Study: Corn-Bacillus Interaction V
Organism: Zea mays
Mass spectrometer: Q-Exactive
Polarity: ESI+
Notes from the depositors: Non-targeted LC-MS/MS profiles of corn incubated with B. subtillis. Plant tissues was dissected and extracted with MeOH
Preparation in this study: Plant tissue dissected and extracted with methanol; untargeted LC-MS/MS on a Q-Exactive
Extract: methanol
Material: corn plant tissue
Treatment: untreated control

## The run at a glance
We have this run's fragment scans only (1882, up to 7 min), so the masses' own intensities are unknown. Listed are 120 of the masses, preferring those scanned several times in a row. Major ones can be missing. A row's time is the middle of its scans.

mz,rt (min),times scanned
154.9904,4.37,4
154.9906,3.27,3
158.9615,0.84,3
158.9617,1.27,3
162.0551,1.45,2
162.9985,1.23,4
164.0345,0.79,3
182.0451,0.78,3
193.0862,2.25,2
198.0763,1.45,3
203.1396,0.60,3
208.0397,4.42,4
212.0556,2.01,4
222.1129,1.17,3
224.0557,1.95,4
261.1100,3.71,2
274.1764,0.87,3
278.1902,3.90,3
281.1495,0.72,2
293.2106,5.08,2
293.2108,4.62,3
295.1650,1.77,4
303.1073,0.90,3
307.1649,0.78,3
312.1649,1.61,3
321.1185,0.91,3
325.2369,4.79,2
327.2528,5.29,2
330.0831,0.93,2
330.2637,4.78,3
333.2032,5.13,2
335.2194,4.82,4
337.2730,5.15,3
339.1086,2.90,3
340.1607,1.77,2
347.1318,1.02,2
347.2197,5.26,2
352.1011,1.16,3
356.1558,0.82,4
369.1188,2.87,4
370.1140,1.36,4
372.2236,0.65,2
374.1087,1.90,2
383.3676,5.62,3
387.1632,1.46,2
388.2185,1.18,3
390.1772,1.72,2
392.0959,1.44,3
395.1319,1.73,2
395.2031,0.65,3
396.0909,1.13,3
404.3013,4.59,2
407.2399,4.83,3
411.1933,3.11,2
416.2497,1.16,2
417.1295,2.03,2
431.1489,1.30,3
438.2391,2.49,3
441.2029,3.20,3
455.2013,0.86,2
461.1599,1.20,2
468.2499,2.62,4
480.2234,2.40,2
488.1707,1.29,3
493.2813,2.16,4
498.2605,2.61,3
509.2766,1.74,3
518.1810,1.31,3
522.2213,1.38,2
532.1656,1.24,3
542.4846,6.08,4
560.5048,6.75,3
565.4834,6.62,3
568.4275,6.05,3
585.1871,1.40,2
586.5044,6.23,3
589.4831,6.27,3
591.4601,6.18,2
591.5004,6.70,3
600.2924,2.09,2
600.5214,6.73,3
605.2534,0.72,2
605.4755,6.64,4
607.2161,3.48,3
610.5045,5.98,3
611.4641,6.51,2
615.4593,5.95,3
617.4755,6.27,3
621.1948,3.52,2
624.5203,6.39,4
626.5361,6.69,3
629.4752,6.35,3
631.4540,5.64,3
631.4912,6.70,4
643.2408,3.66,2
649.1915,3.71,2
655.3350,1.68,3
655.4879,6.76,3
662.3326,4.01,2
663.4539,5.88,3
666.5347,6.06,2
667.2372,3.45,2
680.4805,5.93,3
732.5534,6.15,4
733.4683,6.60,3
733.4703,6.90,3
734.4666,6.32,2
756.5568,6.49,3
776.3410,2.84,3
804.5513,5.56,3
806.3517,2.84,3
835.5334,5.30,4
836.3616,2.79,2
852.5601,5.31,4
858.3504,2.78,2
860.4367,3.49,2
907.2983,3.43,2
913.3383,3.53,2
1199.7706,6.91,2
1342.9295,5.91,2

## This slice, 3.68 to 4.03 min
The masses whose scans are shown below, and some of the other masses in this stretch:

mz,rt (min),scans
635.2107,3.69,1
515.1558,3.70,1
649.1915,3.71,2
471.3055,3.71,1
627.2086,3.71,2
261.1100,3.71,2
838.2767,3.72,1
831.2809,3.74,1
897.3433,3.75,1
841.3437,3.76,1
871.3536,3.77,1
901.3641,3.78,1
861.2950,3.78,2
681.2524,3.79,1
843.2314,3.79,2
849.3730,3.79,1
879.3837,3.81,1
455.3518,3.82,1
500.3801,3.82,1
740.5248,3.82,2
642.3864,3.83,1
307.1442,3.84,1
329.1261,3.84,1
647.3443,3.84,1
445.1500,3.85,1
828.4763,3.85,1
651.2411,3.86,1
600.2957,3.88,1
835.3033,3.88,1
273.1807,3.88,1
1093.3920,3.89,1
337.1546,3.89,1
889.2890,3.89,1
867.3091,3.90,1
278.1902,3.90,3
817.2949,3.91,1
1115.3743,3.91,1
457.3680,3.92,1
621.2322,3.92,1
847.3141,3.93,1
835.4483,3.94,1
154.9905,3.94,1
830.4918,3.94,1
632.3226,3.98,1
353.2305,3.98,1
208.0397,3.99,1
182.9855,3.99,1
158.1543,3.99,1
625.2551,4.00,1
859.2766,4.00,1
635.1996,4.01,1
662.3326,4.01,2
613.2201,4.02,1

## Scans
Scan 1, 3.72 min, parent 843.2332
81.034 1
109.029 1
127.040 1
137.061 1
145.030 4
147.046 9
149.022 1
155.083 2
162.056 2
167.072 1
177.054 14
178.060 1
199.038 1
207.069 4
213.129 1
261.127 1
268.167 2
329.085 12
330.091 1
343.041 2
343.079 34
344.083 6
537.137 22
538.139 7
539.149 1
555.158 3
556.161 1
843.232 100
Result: [M+Na]+ of C38H44O20: Smiglaside C (Not validated), COc1cc(C=CC(=O)OCC2OC(CO)(OC3OC(COC(C)=O)C(OC(C)=O)C(O)C3OC(C)=O)C(OC(=O)C=Cc3ccc(O)c(OC)c3)C2O)ccc1O, or an isomer much like it. Class: Carboxylic acids and derivatives.
Chance of each structure for C38H44O20 [M+Na]+:
Smiglaside C (Not validated), COc1cc(C=CC(=O)OCC2OC(CO)(OC3OC(COC(C)=O)C(OC(C)=O)C(O)C3OC(C)=O)C(OC(=O)C=Cc3ccc(O)c(OC)c3)C2O)ccc1O: 41%
COc1cc(C=CC(=O)OCC2OC(COC(C)=O)(OC3OC(COC(C)=O)C(O)C(O)C3OC(C)=O)C(OC(=O)C=Cc3ccc(O)c(OC)c3)C2O)ccc1O: 4%
something else: 55%
Assigned peaks:
843.232 precursor
555.158 C21H31O17+
177.054 C10H9O3+

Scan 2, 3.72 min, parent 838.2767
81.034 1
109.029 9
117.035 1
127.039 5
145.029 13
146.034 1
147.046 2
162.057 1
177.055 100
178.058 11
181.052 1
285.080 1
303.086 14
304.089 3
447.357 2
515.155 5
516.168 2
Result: Comes out with scan 1, and the two masses fit one molecule, C38H44O20, as [M+Na]+ there and [M+NH4]+ here. [M+NH4]+ of C38H44O20: Smiglaside C (Not validated), COc1cc(C=CC(=O)OCC2OC(CO)(OC3OC(COC(C)=O)C(OC(C)=O)C(O)C3OC(C)=O)C(OC(=O)C=Cc3ccc(O)c(OC)c3)C2O)ccc1O, or an isomer much like it.
Chance of each structure for C38H44O20 [M+NH4]+:
Smiglaside C (Not validated), COc1cc(C=CC(=O)OCC2OC(CO)(OC3OC(COC(C)=O)C(OC(C)=O)C(O)C3OC(C)=O)C(OC(=O)C=Cc3ccc(O)c(OC)c3)C2O)ccc1O: 35%
COc1cc(C=CC(=O)OCC2OC(COC(C)=O)(OC3OC(COC(C)=O)C(O)C(O)C3O)C(OC(=O)C=Cc3ccc(O)c(OC)c3)C2OC(C)=O)ccc1O: 3%
something else: 62%
Assigned peaks:
515.155 C26H27O11+
303.086 C16H15O6+
177.055 C10H9O3+
145.029 C9H5O2+
127.039 C6H7O3+
109.029 C6H5O2+

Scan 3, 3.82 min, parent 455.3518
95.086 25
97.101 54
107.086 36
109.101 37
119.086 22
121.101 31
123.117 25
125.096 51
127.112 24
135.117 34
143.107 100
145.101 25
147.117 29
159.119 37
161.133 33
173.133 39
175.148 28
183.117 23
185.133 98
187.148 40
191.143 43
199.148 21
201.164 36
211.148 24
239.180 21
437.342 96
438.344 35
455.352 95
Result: Ion formula C30H47O3+; adduct and structure open.
Assigned peaks:
455.352 precursor
437.342 C30H45O2+ loss of H2O
239.180 C18H23+
211.148 C16H19+
201.164 C15H21+
199.148 C15H19+
191.143 C13H19O+
187.148 C14H19+
185.133 C14H17+
183.117 C14H15+
175.148 C13H19+
173.133 C13H17+
161.133 C12H17+
147.117 C11H15+
145.101 C11H13+
143.107 C8H15O2+
135.117 C10H15+
127.112 C8H15O+
125.096 C8H13O+
123.117 C9H15+
121.101 C9H13+
119.086 C9H11+
109.101 C8H13+
107.086 C8H11+
97.101 C7H13+
95.086 C7H11+

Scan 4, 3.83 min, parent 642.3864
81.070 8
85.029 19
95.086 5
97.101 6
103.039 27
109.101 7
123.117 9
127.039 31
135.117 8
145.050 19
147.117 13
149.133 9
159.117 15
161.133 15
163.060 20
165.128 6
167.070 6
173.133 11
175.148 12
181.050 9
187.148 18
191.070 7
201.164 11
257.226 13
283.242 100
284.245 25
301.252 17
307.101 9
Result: Ion C33H56NO11+, likely [M+NH4]+ of C33H52O11; structure open.
Assigned peaks:
307.101 C12H19O9+
301.252 C21H33O+
283.242 C21H31+
257.226 C19H29+
201.164 C15H21+
191.070 C11H11O3+
187.148 C14H19+
181.050 C9H9O4+
175.148 C13H19+
173.133 C13H17+
167.070 C9H11O3+
165.128 C11H17O+
163.060 C6H11O5+
161.133 C12H17+
159.117 C12H15+
149.133 C11H17+
147.117 C11H15+
145.050 C6H9O4+
135.117 C10H15+
127.039 C6H7O3+
123.117 C9H15+
109.101 C8H13+
103.039 C4H7O3+
97.101 C7H13+
95.086 C7H11+
85.029 C4H5O2+
81.070 C6H9+

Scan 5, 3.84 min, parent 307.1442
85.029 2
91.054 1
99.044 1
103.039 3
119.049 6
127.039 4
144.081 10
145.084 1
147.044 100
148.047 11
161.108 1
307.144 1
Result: [M+H]+ of C19H18N2O2; best candidate, uncertain: O=C(C=Cc1ccc(O)cc1)NCCc1c[nH]c2ccccc12.
Chance of each structure for C19H18N2O2 [M+H]+:
O=C(C=Cc1ccc(O)cc1)NCCc1c[nH]c2ccccc12: 56%
O=C(C=Cc1ccc(O)cc1)NCCc1cc2ccccc2[nH]1: 3%
something else: 41%
Assigned peaks:
307.144 precursor
147.044 C9H7O2+ loss of C10H12N2
144.081 C10H10N+ loss of C9H9NO2
119.049 C8H7O+ loss of C11H12N2O

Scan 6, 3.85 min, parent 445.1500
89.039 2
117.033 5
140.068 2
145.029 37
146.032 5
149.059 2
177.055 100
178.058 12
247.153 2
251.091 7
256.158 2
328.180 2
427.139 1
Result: [M+H]+ of C23H24O9; best candidate, uncertain: Diferuloyl glycerol, COc1cc(C=CC(=O)OCC(O)COC(=O)C=Cc2ccc(O)c(OC)c2)ccc1O.
Chance of each structure for C23H24O9 [M+H]+:
Diferuloyl glycerol, COc1cc(C=CC(=O)OCC(O)COC(=O)C=Cc2ccc(O)c(OC)c2)ccc1O: 61%
1,2-diferuloyl-glycerol, COc1cc(C=CC(=O)OCC(CO)OC(=O)C=Cc2ccc(O)c(OC)c2)ccc1O: 26%
something else: 13%
Assigned peaks:
251.091 C13H15O5+ loss of C10H10O4
177.055 C10H9O3+
145.029 C9H5O2+
117.033 C8H5O+

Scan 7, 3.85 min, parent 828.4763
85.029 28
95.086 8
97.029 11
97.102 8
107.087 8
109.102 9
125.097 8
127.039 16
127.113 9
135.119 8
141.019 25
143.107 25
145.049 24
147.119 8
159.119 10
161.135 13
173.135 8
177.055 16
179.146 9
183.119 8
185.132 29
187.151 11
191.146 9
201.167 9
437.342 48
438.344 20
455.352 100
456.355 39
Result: Ion formula C42H70NO15+; adduct and structure open.
Assigned peaks:
455.352 C30H47O3+
437.342 C30H45O2+
185.132 C14H17+
177.055 C10H9O3+
145.049 C6H9O4+
143.107 C8H15O2+
141.019 C6H5O4+
127.039 C6H7O3+
107.087 C8H11+
97.102 C7H13+
97.029 C5H5O2+
95.086 C7H11+
85.029 C4H5O2+

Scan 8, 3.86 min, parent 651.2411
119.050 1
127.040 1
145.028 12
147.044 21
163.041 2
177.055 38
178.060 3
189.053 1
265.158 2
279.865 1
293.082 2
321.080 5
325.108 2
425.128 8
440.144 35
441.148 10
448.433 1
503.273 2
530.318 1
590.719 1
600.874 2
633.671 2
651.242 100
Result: Comes out with scan 5, and the two masses fit one molecule, C19H18N2O2, as [M+H]+ there and [2M+K]+ here. Going by this scan only: [M+Na]+ of C33H40O12; a weak lead is COc1cc(C(OC)C(CO)Oc2c(OC)cc(C3OCC4C(c5cc(OC)c(O)c(OC)c5)OCC34)cc2OC)ccc1O or something close to it. A better scan would help confirm this.
Chance of each structure for C33H40O12 [M+Na]+:
COc1cc(C(OC)C(CO)Oc2c(OC)cc(C3OCC4C(c5cc(OC)c(O)c(OC)c5)OCC34)cc2OC)ccc1O: 25%
COc1cc(C(O)C(C)Oc2c(OC)cc(C3OCC4C(c5cc(OC)c(O)c(OC)c5)OCC34)cc2OC)cc(OC)c1O (in silico): 3%
something else: 72%
Assigned peaks:
651.242 precursor
325.108 C19H17O5+
177.055 C10H9O3+
147.044 C9H7O2+
145.028 C9H5O2+

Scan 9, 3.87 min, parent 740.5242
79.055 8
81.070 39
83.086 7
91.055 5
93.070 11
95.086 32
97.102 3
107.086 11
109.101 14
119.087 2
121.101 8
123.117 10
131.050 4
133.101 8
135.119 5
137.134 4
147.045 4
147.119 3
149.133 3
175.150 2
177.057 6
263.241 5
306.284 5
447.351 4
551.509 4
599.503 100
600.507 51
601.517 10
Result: Level 3: PE 36:4 | C41H74NO8P | [M+H]+.
Assigned peaks:
601.517 C39H69O4+ loss of C2H6NO4P
599.503 C39H67O4+ loss of C2H8NO4P
133.101 C10H13+
123.117 C9H15+
121.101 C9H13+
109.101 C8H13+
107.086 C8H11+
95.086 C7H11+
93.070 C7H9+
91.055 C7H7+
83.086 C6H11+
81.070 C6H9+
79.055 C6H7+

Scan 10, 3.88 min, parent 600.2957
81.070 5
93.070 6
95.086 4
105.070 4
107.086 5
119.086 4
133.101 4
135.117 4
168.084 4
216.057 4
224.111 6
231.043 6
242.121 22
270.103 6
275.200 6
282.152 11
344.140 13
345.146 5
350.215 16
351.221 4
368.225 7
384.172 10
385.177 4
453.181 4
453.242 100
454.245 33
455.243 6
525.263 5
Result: Fragments with one fitting formula: 93.070 C7H9+, 81.070 C6H9+.

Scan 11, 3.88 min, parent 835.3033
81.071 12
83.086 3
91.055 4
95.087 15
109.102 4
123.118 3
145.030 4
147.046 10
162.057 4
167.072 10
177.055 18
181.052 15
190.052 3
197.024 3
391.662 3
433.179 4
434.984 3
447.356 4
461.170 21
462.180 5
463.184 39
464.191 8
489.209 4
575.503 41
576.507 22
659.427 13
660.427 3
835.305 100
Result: Fragments with one fitting formula: 123.118 C9H15+, 109.102 C8H13+, 95.087 C7H11+, 91.055 C7H7+, 83.086 C6H11+, 81.071 C6H9+.

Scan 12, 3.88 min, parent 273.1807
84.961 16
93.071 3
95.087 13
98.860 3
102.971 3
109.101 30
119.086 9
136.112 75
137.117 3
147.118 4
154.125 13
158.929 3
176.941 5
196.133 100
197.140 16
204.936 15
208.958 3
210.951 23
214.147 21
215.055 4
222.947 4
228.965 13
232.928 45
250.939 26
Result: Ion C13H25N2O4+, likely [M+NH4]+ of C13H21NO4; structure open.
Assigned peaks:
196.133 C11H18NO2+ loss of C2H7NO2
136.112 C9H14N+ loss of C4H11NO4
119.086 C9H11+
109.101 C8H13+ loss of C5H12N2O4
95.087 C7H11+ loss of C6H14N2O4

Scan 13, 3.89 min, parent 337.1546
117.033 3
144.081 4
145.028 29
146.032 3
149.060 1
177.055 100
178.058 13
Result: [M+H]+ of C20H20N2O3, probably COc1cc(C=CC(=O)NCCc2c[nH]c3ccccc23)ccc1O.
Chance of each structure for C20H20N2O3 [M+H]+:
COc1cc(C=CC(=O)NCCc2c[nH]c3ccccc23)ccc1O: 76%
something else: 24%
Assigned peaks:
177.055 C10H9O3+ feruloyl acylium
145.028 C9H5O2+ loss of C11H16N2O
144.081 C10H10N+ loss of C10H11NO3

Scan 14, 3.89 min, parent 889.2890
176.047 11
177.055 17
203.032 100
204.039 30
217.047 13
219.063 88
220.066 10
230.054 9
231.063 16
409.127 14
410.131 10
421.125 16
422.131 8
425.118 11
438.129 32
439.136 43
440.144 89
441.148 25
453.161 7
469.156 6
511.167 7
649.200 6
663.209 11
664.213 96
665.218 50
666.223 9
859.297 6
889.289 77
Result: Ion C44H50NaO18+, likely [M+Na]+ of C44H50O18; structure open.
Chance of each structure for C44H50O18 [M+Na]+:
COc1cc(C(=O)C(CO)Oc2c(OC)cc(C3OCC4C(c5cc(OC)c(OC(CO)C(=O)c6cc(OC)c(O)c(OC)c6)c(OC)c5)OCC34)cc2OC)cc(OC)c1O (in silico): 20%
something else: 80%
Assigned peaks:
889.289 precursor
665.218 C33H38NaO13+
231.063 C11H12NaO4+
219.063 C10H12NaO4+
217.047 C10H10NaO4+
204.039 C9H9NaO4+•
203.032 C9H8NaO4+
177.055 C10H9O3+
176.047 C10H8O3+•

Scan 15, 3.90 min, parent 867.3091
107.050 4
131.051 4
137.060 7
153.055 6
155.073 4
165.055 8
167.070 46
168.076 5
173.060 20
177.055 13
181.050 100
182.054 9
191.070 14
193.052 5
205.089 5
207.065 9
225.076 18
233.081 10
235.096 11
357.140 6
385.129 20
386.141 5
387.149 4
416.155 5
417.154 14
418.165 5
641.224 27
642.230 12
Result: Comes out with scan 14, and the two masses fit one molecule, C44H50O18, as [M+Na]+ there and [M+H]+ here. That would make the ion C44H51O18+.
Chance of each structure for C44H50O18 [M+H]+:
COc1cc(C(=O)C(CO)Oc2c(OC)cc(C3OCC4C(c5cc(OC)c(OC(CO)C(=O)c6cc(OC)c(O)c(OC)c6)c(OC)c5)OCC34)cc2OC)cc(OC)c1O (in silico): 13%
something else: 87%
Assigned peaks:
641.224 C33H37O13+
417.154 C22H25O8+
387.149 C14H27O12+
385.129 C21H21O7+
357.140 C13H25O11+
235.096 C13H15O4+
233.081 C13H13O4+
225.076 C11H13O5+
207.065 C11H11O4+
191.070 C11H11O3+
181.050 C9H9O4+
177.055 C10H9O3+
173.060 C11H9O2+
167.070 C9H11O3+
165.055 C9H9O3+
153.055 C8H9O3+
137.060 C8H9O2+

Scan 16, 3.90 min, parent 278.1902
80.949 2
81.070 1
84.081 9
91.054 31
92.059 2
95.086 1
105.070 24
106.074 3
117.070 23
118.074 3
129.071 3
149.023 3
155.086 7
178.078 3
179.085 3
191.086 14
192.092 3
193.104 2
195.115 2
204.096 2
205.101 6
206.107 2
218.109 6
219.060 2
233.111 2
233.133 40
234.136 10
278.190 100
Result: Ion formula C20H24N+; adduct and structure open. Class: Dibenzocycloheptenes.
Assigned peaks:
278.190 precursor
233.133 C18H17+ loss of C2H7N
218.109 C17H14+•
205.101 C16H13+ loss of C4H11N
191.086 C15H11+ loss of C5H13N
179.085 C14H11+ loss of C6H13N
155.086 C12H11+ loss of C8H13N
117.070 C9H9+ loss of C11H15N
105.070 C8H9+ loss of C12H15N
91.054 C7H7+ loss of C13H17N
84.081 C5H10N+ loss of C15H14

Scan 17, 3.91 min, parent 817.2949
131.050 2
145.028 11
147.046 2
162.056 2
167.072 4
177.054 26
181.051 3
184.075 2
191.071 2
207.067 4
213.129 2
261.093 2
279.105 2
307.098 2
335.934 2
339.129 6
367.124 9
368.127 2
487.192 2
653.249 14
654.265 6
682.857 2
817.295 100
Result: Ion formula probably C44H46N2NaO12+. Another ion of the same compound would help confirm this.
Assigned peaks:
817.295 precursor
279.105 C9H20NaO8+
207.067 C14H9NO+•
191.071 C11H11O3+
184.075 C12H10NO+
181.051 C12H7NO+•
177.054 C10H9O3+
167.072 C12H9N+•
162.056 C9H8NO2+
145.028 C9H5O2+
131.050 C9H7O+

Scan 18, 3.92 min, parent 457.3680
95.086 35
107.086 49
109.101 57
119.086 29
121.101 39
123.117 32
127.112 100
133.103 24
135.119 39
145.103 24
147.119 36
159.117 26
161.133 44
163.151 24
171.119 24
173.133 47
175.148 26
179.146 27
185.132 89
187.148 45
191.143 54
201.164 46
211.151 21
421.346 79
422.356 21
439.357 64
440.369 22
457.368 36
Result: Ion formula C30H49O3+; adduct and structure open.
Assigned peaks:
457.368 precursor
439.357 C30H47O2+ loss of H2O
422.356 C30H46O+•
421.346 C30H45O+ loss of 2 H2O
201.164 C15H21+
191.143 C13H19O+
187.148 C14H19+
185.132 C14H17+
175.148 C13H19+
173.133 C13H17+
161.133 C12H17+
159.117 C12H15+
127.112 C8H15O+
123.117 C9H15+
121.101 C9H13+
119.086 C9H11+
109.101 C8H13+
107.086 C8H11+
95.086 C7H11+

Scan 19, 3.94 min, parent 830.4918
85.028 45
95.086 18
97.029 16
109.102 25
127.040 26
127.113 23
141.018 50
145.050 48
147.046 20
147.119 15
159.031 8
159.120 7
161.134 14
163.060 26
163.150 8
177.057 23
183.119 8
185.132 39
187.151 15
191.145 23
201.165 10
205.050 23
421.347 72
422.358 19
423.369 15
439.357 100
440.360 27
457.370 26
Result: Ion formula C42H72NO15+; adduct and structure open. Class: Steroids and steroid derivatives.
Assigned peaks:
457.370 C30H49O3+
439.357 C30H47O2+
421.347 C30H45O+
205.050 C11H9O4+
201.165 C15H21+
185.132 C14H17+
177.057 C13H7N+•
163.060 C6H11O5+
145.050 C6H9O4+
141.018 C6H5O4+
109.102 C8H13+
97.029 C5H5O2+
95.086 C7H11+
85.028 C4H5O2+

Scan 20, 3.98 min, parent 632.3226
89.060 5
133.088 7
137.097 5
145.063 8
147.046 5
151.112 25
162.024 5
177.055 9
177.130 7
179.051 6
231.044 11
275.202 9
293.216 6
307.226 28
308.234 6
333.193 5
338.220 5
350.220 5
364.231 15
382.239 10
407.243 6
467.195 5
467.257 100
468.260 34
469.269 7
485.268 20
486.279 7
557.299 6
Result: Ion formula probably C29H50N3O10S+. A better scan would help confirm this.
Assigned peaks:
485.268 C24H41N2O6S+ loss of C5H9NO4
469.269 C27H37N2O5+
467.195 C20H35O10S+ loss of C9H15N3
333.193 C16H29O7+
308.234 C17H30N3O2+
307.226 C19H31O3+
293.216 C15H33O3S+
275.202 C18H27O2+
177.055 C10H9O3+
151.112 C10H15O+
137.097 C9H13O+
89.060 C4H9O2+

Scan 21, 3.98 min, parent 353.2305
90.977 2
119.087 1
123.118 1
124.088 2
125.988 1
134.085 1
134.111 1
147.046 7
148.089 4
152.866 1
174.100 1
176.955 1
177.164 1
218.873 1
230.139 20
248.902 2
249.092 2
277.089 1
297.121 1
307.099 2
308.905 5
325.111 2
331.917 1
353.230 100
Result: Ion formula probably C18H34NaO5+. This spectrum alone may not be enough to confirm it.

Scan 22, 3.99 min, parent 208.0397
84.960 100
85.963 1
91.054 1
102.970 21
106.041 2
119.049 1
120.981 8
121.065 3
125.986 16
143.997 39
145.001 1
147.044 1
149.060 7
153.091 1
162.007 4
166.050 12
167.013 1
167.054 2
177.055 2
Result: Reads as calcium adduct ion (CaC7H10N3O2+).

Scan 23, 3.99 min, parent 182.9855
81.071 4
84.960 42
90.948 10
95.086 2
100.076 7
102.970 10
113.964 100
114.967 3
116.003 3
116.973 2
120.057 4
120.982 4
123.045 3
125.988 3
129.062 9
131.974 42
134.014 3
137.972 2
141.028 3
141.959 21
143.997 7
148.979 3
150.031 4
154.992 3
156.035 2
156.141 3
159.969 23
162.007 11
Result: Reads as inorganic or metal-containing ion.

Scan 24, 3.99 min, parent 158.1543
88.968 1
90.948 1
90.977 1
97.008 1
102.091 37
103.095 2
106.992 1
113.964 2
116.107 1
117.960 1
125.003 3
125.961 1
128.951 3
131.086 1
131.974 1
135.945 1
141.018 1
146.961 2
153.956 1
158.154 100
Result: Ion C9H20NO+, likely [M+H]+ of C9H19NO; structure open.
Assigned peaks:
158.154 precursor
102.091 C5H12NO+ loss of C4H8

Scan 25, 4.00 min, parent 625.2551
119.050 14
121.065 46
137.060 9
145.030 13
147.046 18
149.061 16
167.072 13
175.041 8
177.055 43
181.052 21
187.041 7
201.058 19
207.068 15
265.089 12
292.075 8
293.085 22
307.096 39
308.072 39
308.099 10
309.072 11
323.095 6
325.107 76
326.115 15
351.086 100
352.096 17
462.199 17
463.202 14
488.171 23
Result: [M+H]+ of C36H36N2O8; probably Grossamide or its isomer, COc1cc(C2Oc3c(OC)cc(C=CC(=O)NCCc4ccc(O)cc4)cc3C2C(=O)NCCc2ccc(O)cc2)ccc1O or a near isomer.
Chance of each structure for C36H36N2O8 [M+H]+:
Grossamide or its isomer, COc1cc(C2Oc3c(OC)cc(C=CC(=O)NCCc4ccc(O)cc4)cc3C2C(=O)NCCc2ccc(O)cc2)ccc1O: 24%
COc1cc(C=C(C(=O)NCCc2ccc(O)cc2)C(=Cc2ccc(O)c(OC)c2)C(=O)NCCc2ccc(O)cc2)ccc1O: 4%
something else: 72%
Assigned peaks:
488.171 C28H26NO7+ loss of C8H11NO
463.202 C30H27N2O3+ loss of C6H10O5
352.096 C23H14NO3+
351.086 C20H15O6+
326.115 C19H18O5+•
325.107 C19H17O5+
307.096 C19H15O4+
293.085 C21H11NO+•
265.089 C20H11N+•
207.068 C14H9NO+•
181.052 C12H7NO+•
177.055 C10H9O3+
167.072 C12H9N+•
137.060 C8H9O2+
121.065 C8H9O+
119.050 C8H7O+

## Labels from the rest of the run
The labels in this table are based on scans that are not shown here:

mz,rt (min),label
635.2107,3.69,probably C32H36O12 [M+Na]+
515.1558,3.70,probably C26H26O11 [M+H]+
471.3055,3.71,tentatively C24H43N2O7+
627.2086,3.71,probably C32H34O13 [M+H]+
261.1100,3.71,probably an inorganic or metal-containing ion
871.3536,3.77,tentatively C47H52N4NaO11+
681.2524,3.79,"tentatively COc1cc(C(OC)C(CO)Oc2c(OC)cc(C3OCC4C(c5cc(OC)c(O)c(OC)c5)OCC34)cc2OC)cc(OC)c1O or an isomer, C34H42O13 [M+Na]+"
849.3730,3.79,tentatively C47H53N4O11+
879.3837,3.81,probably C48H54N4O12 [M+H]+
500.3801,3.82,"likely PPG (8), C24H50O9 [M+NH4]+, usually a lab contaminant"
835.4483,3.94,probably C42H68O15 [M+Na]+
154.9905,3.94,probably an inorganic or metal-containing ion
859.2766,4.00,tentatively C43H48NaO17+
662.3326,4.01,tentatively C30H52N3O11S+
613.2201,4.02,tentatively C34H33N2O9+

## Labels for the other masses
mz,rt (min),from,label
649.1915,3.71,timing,probably [M+Na]+ of the molecule that gives 627.2086 (C32H34O13)
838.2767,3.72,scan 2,"Smiglaside C (Not validated) or an isomer, C38H44O20 [M+NH4]+"
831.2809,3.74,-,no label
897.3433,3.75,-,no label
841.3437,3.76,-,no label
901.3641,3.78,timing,probably [M+Na]+ of the molecule that gives 879.3837 (C48H54N4O12)
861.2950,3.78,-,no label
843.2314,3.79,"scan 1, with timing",probably [M+Na]+ of the molecule that gives 838.2767 (Smiglaside C (Not validated) or an isomer)
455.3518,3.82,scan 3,C30H47O3+
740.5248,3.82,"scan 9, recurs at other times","PE 36:4, C41H74NO8P [M+H]+ (perhaps background, or a peak's tail)"
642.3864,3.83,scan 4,probably C33H52O11 [M+NH4]+
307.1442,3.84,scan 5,"tentatively O=C(C=Cc1ccc(O)cc1)NCCc1c[nH]c2ccccc12, C19H18N2O2 [M+H]+"
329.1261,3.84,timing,probably [M+Na]+ of the molecule that gives 307.1442 (tentatively O=C(C=Cc1ccc(O)cc1)NCCc1c[nH]c2ccccc12)
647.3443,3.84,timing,probably [M+Na]+ of the molecule that gives 642.3864 (C33H52O11)
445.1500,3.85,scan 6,"tentatively Diferuloyl glycerol, C23H24O9 [M+H]+"
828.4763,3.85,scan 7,C42H70NO15+
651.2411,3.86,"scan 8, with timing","tentatively COc1cc(C(OC)C(CO)Oc2c(OC)cc(C3OCC4C(c5cc(OC)c(O)c(OC)c5)OCC34)cc2OC)ccc1O or an isomer, C33H40O12 [M+Na]+, though it may just be [2M+K]+ of the molecule that gives 307.1442 (tentatively O=C(C=Cc1ccc(O)cc1)NCCc1c[nH]c2ccccc12)"
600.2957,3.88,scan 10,no label
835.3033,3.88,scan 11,no label
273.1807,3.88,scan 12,probably C13H21NO4 [M+NH4]+
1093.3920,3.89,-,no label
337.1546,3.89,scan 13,"likely COc1cc(C=CC(=O)NCCc2c[nH]c3ccccc23)ccc1O, C20H20N2O3 [M+H]+"
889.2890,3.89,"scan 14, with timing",probably [M+Na]+ of the molecule that gives 867.3091 (C44H50O18)
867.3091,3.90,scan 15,probably C44H50O18 [M+H]+
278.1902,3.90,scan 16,C20H24N+
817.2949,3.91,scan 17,tentatively C44H46N2NaO12+
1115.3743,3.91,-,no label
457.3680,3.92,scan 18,C30H49O3+
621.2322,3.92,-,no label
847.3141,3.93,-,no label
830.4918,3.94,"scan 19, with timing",probably [M+NH4]+ of the molecule that gives 835.4483 (C42H68O15)
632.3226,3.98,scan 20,tentatively C29H50N3O10S+
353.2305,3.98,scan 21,tentatively C18H34NaO5+
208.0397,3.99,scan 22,probably a calcium adduct ion
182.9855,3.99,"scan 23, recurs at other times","probably an inorganic or metal-containing ion (perhaps background, or a peak's tail)"
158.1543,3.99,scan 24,probably C9H19NO [M+H]+
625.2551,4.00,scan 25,"likely Grossamide or its isomer, C36H36N2O8 [M+H]+"
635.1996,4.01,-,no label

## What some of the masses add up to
- At 3.71 min, 2 masses probably come from one molecule, C32H34O13: 627.2086 [M+H]+ and 649.1915 [M+Na]+.
- At 3.72 min, 2 masses probably come from one molecule, Smiglaside C (Not validated) or an isomer (C38H44O20): 838.2767 [M+NH4]+ and 843.2314 [M+Na]+.
- At 3.81 min, 2 masses probably come from one molecule, C48H54N4O12: 879.3837 [M+H]+ and 901.3641 [M+Na]+.
- At 3.83 min, 2 masses probably come from one molecule, C33H52O11: 642.3864 [M+NH4]+ and 647.3443 [M+Na]+.
- At 3.84 min, 2 masses probably come from one molecule, tentatively O=C(C=Cc1ccc(O)cc1)NCCc1c[nH]c2ccccc12 (C19H18N2O2): 307.1442 [M+H]+ and 329.1261 [M+Na]+.
- At 3.90 min, 2 masses probably come from one molecule, C44H50O18: 867.3091 [M+H]+ and 889.2890 [M+Na]+.
- At 3.94 min, 2 masses probably come from one molecule, C42H68O15: 835.4483 [M+Na]+ and 830.4918 [M+NH4]+.